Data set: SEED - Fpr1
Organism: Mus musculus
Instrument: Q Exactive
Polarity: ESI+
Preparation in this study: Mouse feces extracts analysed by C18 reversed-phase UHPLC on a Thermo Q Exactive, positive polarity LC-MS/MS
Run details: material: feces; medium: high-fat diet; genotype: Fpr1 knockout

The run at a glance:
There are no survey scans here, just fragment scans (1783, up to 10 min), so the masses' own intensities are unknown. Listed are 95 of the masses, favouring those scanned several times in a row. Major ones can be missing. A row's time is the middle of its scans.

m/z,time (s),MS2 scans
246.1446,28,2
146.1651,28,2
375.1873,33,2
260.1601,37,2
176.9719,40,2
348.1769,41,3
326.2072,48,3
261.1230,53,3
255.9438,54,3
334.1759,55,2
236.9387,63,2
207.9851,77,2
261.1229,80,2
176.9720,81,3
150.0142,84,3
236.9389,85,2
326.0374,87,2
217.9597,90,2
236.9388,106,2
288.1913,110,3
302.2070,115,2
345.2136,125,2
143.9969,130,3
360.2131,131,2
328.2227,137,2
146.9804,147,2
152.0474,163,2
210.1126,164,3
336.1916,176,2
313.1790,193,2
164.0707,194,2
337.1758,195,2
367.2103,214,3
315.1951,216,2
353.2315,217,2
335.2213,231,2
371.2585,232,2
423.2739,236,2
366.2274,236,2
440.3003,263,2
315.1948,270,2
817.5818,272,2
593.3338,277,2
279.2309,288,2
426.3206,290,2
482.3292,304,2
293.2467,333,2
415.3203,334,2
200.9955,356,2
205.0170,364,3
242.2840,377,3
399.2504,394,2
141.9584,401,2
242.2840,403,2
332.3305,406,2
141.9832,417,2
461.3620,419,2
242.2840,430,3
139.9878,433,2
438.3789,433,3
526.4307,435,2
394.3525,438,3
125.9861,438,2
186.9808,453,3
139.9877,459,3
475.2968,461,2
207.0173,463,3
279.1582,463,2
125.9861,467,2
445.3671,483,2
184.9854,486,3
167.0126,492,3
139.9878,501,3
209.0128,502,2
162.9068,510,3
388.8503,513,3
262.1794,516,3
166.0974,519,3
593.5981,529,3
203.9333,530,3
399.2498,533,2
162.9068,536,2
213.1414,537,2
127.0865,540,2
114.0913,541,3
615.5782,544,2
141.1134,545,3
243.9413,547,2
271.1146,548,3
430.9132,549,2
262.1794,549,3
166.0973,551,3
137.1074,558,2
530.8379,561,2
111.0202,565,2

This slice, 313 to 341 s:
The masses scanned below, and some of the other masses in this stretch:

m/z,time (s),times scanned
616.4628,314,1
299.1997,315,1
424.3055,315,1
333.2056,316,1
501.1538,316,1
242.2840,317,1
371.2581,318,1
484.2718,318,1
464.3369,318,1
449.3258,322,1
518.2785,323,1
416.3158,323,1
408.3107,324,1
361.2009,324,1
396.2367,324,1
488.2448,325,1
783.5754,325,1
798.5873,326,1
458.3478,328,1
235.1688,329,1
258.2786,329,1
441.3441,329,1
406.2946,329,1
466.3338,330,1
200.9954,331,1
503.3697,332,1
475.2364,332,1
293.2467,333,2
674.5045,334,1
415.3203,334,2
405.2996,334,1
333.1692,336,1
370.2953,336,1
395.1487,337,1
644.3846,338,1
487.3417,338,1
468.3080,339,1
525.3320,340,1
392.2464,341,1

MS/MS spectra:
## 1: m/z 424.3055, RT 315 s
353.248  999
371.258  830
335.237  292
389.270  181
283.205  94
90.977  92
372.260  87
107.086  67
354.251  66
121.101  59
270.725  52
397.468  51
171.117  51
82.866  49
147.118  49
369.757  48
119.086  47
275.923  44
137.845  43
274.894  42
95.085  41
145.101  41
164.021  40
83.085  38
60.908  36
Ion C24H42NO5+, likely [M+NH4]+ of C24H38O5; structure open. Estimated probability 0.95. Class: Steroids and steroid derivatives.
Assigned peaks: 389.270: C24H37O4+ | 371.258: C24H35O3+ | 353.248: C24H33O2+ | 335.237: C24H31O+ | 171.117: C13H15+ | 147.118: C11H15+ | 145.101: C11H13+ | 121.101: C9H13+ | 119.086: C9H11+ | 107.086: C8H11+ | 95.085: C7H11+

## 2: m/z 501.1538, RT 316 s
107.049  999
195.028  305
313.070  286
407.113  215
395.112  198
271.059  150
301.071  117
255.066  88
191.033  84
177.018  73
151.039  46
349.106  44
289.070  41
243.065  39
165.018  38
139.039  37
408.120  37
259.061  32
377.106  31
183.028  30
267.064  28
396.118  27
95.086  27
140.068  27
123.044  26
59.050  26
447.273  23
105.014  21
Ion C29H25O8+, likely [M+H]+ of C29H24O8; structure open. Estimated probability 0.97.
Assigned peaks: 407.113: C23H19O7+ | 395.112: C22H19O7+ | 349.106: C21H17O5+ | 313.070: C17H13O6+ | 301.071: C16H13O6+ | 289.070: C15H13O6+ | 271.059: C15H11O5+ | 255.066: C15H11O4+ | 195.028: C9H7O5+ | 191.033: C10H7O4+ | 177.018: C9H5O4+ | 151.039: C8H7O3+ | 107.049: C7H7O+
Candidates for C29H24O8 [M+H]+, with the chance of each: gericudranin D, O=C1c2c(O)c(Cc3ccc(O)cc3)c(O)c(Cc3ccc(O)cc3)c2OC(c2ccc(O)cc2)C1O (0.13) | not listed (0.87)

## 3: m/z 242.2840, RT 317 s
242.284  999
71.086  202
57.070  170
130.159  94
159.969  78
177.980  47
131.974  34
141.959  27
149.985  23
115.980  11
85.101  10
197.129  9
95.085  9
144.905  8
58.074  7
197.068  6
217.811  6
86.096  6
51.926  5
The ion is C16H36N+. Estimated probability 1.00. Class: Organonitrogen compounds.
Assigned peaks: 242.284: C16H36N+ (precursor) | 130.159: C8H20N+ | 85.101: C6H13+ | 71.086: C5H11+ | 57.070: C4H9+

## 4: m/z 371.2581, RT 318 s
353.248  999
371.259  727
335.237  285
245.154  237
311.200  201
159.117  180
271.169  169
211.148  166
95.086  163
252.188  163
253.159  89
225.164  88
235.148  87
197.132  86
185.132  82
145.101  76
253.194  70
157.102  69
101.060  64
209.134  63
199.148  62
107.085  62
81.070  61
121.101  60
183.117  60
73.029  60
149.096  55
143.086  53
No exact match. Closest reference: cholic acid, CC(CCC(=O)O)C1CCC2C3C(O)CC4CC(O)CCC4(C)C3CC(O)C12C ([M+H-2H2O]+ 373.2737), shifted by -2.0157 (-H2). Ion formula C24H35O3+. The formula is firmer than the structure.
Assigned peaks: 371.259: C24H35O3+ (precursor) | 353.248: C24H33O2+ | 335.237: C24H31O+ | 271.169: C18H23O2+ | 252.188: C19H24+• | 245.154: C16H21O2+ | 225.164: C17H21+ | 211.148: C16H19+ | 199.148: C15H19+ | 197.132: C15H17+ | 185.132: C14H17+ | 183.117: C14H15+ | 159.117: C12H15+ | 157.102: C12H13+ | 145.101: C11H13+ | 143.086: C11H11+ | 121.101: C9H13+ | 107.085: C8H11+ | 101.060: C5H9O2+ | 95.086: C7H11+ | 81.070: C6H9+

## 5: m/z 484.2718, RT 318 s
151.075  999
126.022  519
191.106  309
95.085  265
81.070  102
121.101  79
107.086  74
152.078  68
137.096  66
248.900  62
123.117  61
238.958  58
The ion is C25H42NO6S+. Estimated probability 0.99.
Assigned peaks: 191.106: C12H15O2+ | 151.075: C9H11O2+ | 137.096: C9H13O+ | 126.022: C2H8NO3S+ | 123.117: C9H15+ | 121.101: C9H13+ | 107.086: C8H11+ | 95.085: C7H11+ | 81.070: C6H9+

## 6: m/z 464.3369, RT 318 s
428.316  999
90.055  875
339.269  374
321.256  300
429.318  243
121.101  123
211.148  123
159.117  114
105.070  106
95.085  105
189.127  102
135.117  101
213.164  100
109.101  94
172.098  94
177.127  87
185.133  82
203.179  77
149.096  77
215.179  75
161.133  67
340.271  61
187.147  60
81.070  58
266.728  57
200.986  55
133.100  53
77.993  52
Formula C27H45NO5, ion [M+H]+. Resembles Ala-DCA (C12CC(O)C3(C)C(C(C)CCC(=O)NC(C)C(=O)O)CCC3C1CCC1CC(O)CCC12C) but not peak for peak; possibly an isomer. Could also be Alanine conjugated chenodeoxycholic acid (CC(NC(=O)CCC(C)C1CCC2C3C(O)CC4CC(O)CCC4(C)C3CCC12C)C(=O)O).
Assigned peaks: 428.316: C27H42NO3+ | 339.269: C24H35O+ | 215.179: C16H23+ | 213.164: C16H21+ | 211.148: C16H19+ | 203.179: C15H23+ | 185.133: C14H17+ | 177.127: C12H17O+ | 161.133: C12H17+ | 159.117: C12H15+ | 135.117: C10H15+ | 133.100: C10H13+ | 121.101: C9H13+ | 109.101: C8H13+ | 105.070: C8H9+ | 95.085: C7H11+ | 90.055: C3H8NO2+ | 81.070: C6H9+

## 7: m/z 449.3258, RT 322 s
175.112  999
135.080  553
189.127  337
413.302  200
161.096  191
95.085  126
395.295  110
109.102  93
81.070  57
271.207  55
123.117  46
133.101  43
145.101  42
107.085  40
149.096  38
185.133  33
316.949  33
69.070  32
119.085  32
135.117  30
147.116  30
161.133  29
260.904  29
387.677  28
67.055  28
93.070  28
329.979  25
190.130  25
Best ion formula, uncertain: C27H45O5+. Estimated probability 0.76.
Assigned peaks: 395.295: C27H39O2+ | 271.207: C19H27O+ | 189.127: C13H17O+ | 175.112: C12H15O+ | 161.096: C11H13O+ | 145.101: C11H13+ | 135.080: C9H11O+ | 133.101: C10H13+ | 123.117: C9H15+ | 109.102: C8H13+ | 95.085: C7H11+ | 81.070: C6H9+

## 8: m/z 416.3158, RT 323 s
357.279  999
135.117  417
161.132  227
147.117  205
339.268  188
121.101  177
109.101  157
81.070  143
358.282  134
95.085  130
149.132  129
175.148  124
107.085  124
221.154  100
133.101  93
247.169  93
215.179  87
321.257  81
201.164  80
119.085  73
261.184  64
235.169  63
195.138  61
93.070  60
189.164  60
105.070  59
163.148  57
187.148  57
The ion is C26H42NO3+. Estimated probability 0.96. Class: Steroids and steroid derivatives.
Assigned peaks: 357.279: C24H37O2+ | 339.268: C24H35O+ | 321.257: C24H33+ | 261.184: C17H25O2+ | 247.169: C16H23O2+ | 235.169: C15H23O2+ | 221.154: C14H21O2+ | 215.179: C16H23+ | 201.164: C15H21+ | 195.138: C12H19O2+ | 189.164: C14H21+ | 187.148: C14H19+ | 175.148: C13H19+ | 163.148: C12H19+ | 161.132: C12H17+ | 149.132: C11H17+ | 147.117: C11H15+ | 135.117: C10H15+ | 133.101: C10H13+ | 121.101: C9H13+ | 119.085: C9H11+ | 109.101: C8H13+ | 107.085: C8H11+ | 105.070: C8H9+ | 95.085: C7H11+ | 93.070: C7H9+ | 81.070: C6H9+

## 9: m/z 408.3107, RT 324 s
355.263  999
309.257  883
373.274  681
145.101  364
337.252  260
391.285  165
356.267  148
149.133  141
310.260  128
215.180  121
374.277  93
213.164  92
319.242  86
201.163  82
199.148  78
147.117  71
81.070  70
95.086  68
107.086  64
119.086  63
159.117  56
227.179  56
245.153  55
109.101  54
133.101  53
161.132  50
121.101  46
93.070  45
C24H38O4, [M+NH4]+: 12-Ketolithocholic acid or an isomer (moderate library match). CC(CCC(=O)O)C1CCC2C3CCC4CC(O)CCC4(C)C3CC(=O)C12C.
Assigned peaks: 391.285: C24H39O4+ | 373.274: C24H37O3+ | 355.263: C24H35O2+ | 337.252: C24H33O+ | 309.257: C23H33+ | 215.180: C16H23+ | 213.164: C16H21+ | 201.163: C15H21+ | 199.148: C15H19+ | 161.132: C12H17+ | 159.117: C12H15+ | 149.133: C11H17+ | 147.117: C11H15+ | 145.101: C11H13+ | 133.101: C10H13+ | 121.101: C9H13+ | 119.086: C9H11+ | 109.101: C8H13+ | 107.086: C8H11+ | 95.086: C7H11+ | 93.070: C7H9+ | 81.070: C6H9+

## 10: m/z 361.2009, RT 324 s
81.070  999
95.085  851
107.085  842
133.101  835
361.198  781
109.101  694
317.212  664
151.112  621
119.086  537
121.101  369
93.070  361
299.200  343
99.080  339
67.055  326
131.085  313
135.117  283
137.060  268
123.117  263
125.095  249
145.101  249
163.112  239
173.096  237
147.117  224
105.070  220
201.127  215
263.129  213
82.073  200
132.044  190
The ion is C21H29O5+. Estimated probability 0.95.
Assigned peaks: 361.198: C21H29O5+ (precursor) | 317.212: C20H29O3+ | 299.200: C20H27O2+ | 263.129: C15H19O4+ | 201.127: C14H17O+ | 173.096: C12H13O+ | 163.112: C11H15O+ | 151.112: C10H15O+ | 147.117: C11H15+ | 145.101: C11H13+ | 137.060: C8H9O2+ | 135.117: C10H15+ | 133.101: C10H13+ | 131.085: C10H11+ | 125.095: C8H13O+ | 123.117: C9H15+ | 121.101: C9H13+ | 119.086: C9H11+ | 109.101: C8H13+ | 107.085: C8H11+ | 105.070: C8H9+ | 99.080: C6H11O+ | 95.085: C7H11+ | 93.070: C7H9+ | 81.070: C6H9+ | 67.055: C5H7+

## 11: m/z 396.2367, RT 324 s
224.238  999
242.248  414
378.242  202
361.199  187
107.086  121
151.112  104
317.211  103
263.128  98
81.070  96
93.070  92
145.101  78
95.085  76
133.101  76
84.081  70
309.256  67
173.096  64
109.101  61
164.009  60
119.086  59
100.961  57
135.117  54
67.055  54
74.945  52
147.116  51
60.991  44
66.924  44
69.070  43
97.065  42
Candidate ion formulas, none certain: C21H34NO6+ 0.42. Neutral losses: H2O + NH3 to 361.199. By mass alone: 151.112 C10H15O+, 147.116 C11H15+, 145.101 C11H13+, 135.117 C10H15+, 133.101 C10H13+, 119.086 C9H11+, 109.101 C8H13+, 107.086 C8H11+, 95.085 C7H11+, 93.070 C7H9+, 84.081 C5H10N+, 81.070 C6H9+, 67.055 C5H7+.

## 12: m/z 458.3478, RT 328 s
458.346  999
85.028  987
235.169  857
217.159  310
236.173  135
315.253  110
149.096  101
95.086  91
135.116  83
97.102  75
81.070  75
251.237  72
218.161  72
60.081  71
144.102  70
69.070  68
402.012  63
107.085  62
Fragments are those of a acylcarnitine. Mass fits CAR 18:1;O2, C25H47NO6, as [M+H]+.
Assigned peaks: 458.346: C25H48NO6+ (precursor) | 315.253: C18H35O4+ | 251.237: C17H31O+ | 235.169: C15H23O2+ | 217.159: C15H21O+ | 149.096: C10H13O+ | 144.102: C7H14NO2+ | 135.116: C10H15+ | 107.085: C8H11+ | 97.102: C7H13+ | 95.086: C7H11+ | 85.028: C4H5O2+ | 81.070: C6H9+ | 69.070: C5H9+ | 60.081: C3H10N+

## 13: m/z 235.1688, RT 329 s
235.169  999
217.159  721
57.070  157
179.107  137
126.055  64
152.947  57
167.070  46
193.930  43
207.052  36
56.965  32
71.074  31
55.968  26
The ion is C15H23O2+. This scan alone may not settle the call. Estimated probability 0.95.
Assigned peaks: 235.169: C15H23O2+ (precursor) | 217.159: C15H21O+ | 179.107: C11H15O2+ | 57.070: C4H9+

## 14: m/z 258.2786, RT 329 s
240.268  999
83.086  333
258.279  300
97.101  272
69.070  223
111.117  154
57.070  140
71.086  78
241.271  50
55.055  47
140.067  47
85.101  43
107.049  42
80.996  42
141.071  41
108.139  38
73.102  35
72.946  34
Ion C16H36NO+, likely [M+H]+ of C16H35NO; structure open. Estimated probability 0.97.
Assigned peaks: 258.279: C16H36NO+ (precursor) | 240.268: C16H34N+ | 111.117: C8H15+ | 97.101: C7H13+ | 85.101: C6H13+ | 83.086: C6H11+ | 71.086: C5H11+ | 69.070: C5H9+ | 57.070: C4H9+ | 55.055: C4H7+
Candidates for C16H35NO [M+H]+, with the chance of each: 1-aminohexadecan-2-ol, CCCCCCCCCCCCCCC(O)CN (0.22) | CCCCCCCCCCCCC(O)CCCN (in silico) (0.03) | not listed (0.75)

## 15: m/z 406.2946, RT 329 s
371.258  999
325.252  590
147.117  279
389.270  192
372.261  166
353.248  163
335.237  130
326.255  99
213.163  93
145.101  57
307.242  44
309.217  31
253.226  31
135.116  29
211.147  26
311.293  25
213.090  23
The ion is C24H40NO4+. Estimated probability 1.00. Class: Steroids and steroid derivatives.
Assigned peaks: 389.270: C24H37O4+ | 371.258: C24H35O3+ | 353.248: C24H33O2+ | 335.237: C24H31O+ | 325.252: C23H33O+ | 307.242: C23H31+ | 213.163: C16H21+ | 147.117: C11H15+ | 145.101: C11H13+

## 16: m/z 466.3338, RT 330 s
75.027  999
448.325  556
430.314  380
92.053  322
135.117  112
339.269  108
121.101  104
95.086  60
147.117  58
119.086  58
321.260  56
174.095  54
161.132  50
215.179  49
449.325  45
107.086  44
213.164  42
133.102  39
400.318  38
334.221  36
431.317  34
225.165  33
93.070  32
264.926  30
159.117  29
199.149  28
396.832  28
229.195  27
Tentatively CSCCNC(=O)CCC(C)C1CCC2C3CCC4CC(O)CCC4(C)C3CC(O)C12C or a related isomer (C27H47NO3S, [M+H]+). Estimated probability 0.52. Class: Steroids and steroid derivatives.
Assigned peaks: 448.325: C27H46NO2S+ | 430.314: C27H44NOS+ | 339.269: C24H35O+ | 321.260: C21H37S+ | 215.179: C16H23+ | 213.164: C16H21+ | 174.095: C8H16NOS+ | 161.132: C12H17+ | 147.117: C11H15+ | 135.117: C10H15+ | 121.101: C9H13+ | 119.086: C9H11+ | 107.086: C8H11+ | 95.086: C7H11+ | 92.053: C3H10NS+ | 75.027: C3H7S+
Candidates for C27H47NO3S [M+H]+, with the chance of each: CSCCNC(=O)CCC(C)C1CCC2C3CCC4CC(O)CCC4(C)C3CC(O)C12C (0.43) | CSCCNC(=O)CCC(C)C1CCC2C3C(O)CC4CC(O)CCC4(C)C3CCC12C (0.19) | not listed (0.38)

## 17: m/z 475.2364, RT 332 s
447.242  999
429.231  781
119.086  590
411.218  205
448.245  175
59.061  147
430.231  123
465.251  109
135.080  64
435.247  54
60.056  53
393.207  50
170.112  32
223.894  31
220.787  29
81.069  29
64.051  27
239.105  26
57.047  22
Candidate ion formulas, none certain: C32H31N2O2+ 0.46. Neutral losses: CO to 447.242, CH2O2 to 429.231. By mass alone: 135.080 C9H11O+, 119.086 C9H11+, 59.061 C2H7N2+.

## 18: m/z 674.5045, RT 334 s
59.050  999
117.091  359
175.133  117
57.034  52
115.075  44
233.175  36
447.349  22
Best structure, with high confidence: PPG (11), CC(O)COC(C)COC(C)COC(C)COC(C)COC(C)COC(C)COC(C)COC(C)COC(C)COC(C)CO (C33H68O12, [M+NH4]+). Estimated probability 0.94. Class: Organooxygen compounds.
Assigned peaks: 175.133: C9H19O3+ | 117.091: C6H13O2+ | 115.075: C6H11O2+ | 59.050: C3H7O+ | 57.034: C3H5O+
Candidates for C33H68O12 [M+NH4]+, with the chance of each: PPG (11), CC(O)COC(C)COC(C)COC(C)COC(C)COC(C)COC(C)COC(C)COC(C)COC(C)COC(C)CO (0.94) | not listed (0.06)

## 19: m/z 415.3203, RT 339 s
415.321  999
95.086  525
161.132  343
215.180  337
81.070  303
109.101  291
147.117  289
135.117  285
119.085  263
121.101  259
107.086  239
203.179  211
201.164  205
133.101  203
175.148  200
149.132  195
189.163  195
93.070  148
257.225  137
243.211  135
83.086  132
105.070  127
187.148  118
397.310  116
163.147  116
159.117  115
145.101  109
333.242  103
The ion is C27H43O3+. Estimated probability 1.00. Class: Steroids and steroid derivatives.
Assigned peaks: 415.321: C27H43O3+ (precursor) | 397.310: C27H41O2+ | 333.242: C21H33O3+ | 257.225: C19H29+ | 243.211: C18H27+ | 215.180: C16H23+ | 203.179: C15H23+ | 201.164: C15H21+ | 189.163: C14H21+ | 187.148: C14H19+ | 175.148: C13H19+ | 163.147: C12H19+ | 161.132: C12H17+ | 159.117: C12H15+ | 149.132: C11H17+ | 147.117: C11H15+ | 145.101: C11H13+ | 135.117: C10H15+ | 133.101: C10H13+ | 121.101: C9H13+ | 119.085: C9H11+ | 109.101: C8H13+ | 107.086: C8H11+ | 105.070: C8H9+ | 95.086: C7H11+ | 93.070: C7H9+ | 83.086: C6H11+ | 81.070: C6H9+

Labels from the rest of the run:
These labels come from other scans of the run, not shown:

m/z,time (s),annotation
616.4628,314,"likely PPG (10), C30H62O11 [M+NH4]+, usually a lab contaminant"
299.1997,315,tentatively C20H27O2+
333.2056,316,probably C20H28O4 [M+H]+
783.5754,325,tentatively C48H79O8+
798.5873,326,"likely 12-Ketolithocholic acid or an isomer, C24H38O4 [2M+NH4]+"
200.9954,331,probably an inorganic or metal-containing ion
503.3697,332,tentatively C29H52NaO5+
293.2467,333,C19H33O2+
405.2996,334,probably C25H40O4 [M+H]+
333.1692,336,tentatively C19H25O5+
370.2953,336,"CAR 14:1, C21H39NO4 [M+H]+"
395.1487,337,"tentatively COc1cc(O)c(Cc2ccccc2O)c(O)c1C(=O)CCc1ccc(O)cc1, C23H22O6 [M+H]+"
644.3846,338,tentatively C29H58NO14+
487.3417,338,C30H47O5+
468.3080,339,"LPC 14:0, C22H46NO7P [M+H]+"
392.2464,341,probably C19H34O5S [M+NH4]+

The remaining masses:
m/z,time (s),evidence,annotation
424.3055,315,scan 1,probably C24H38O5 [M+NH4]+
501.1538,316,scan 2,probably C29H24O8 [M+H]+
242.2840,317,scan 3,C16H36N+
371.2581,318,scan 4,C24H35O3+
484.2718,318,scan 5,C25H42NO6S+
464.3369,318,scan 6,"tentatively Ala-DCA or an isomer, C27H45NO5 [M+H]+"
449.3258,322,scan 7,tentatively C27H45O5+
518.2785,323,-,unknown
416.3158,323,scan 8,C26H42NO3+
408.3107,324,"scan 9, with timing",probably [M+NH4]+ of the molecule that gives 798.5873 (likely 12-Ketolithocholic acid or an isomer)
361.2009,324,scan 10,C21H29O5+
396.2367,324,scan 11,unknown
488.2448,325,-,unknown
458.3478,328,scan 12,"CAR 18:1;O2, C25H47NO6 [M+H]+"
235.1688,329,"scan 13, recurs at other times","probably C15H23O2+ (perhaps background, or a peak's tail)"
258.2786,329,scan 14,probably C16H35NO [M+H]+
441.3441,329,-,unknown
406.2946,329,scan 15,C24H40NO4+
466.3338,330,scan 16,"tentatively CSCCNC(=O)CCC(C)C1CCC2C3CCC4CC(O)CCC4(C)C3CC(O)C12C or an isomer, C27H47NO3S [M+H]+"
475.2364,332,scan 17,unknown
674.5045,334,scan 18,"PPG (11), C33H68O12 [M+NH4]+, usually a lab contaminant"
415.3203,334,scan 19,C27H43O3+
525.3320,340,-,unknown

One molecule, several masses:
- At 326 s, 2 masses probably come from one molecule, likely 12-Ketolithocholic acid or an isomer (C24H38O4): 798.5873 [2M+NH4]+ and 408.3107 [M+NH4]+.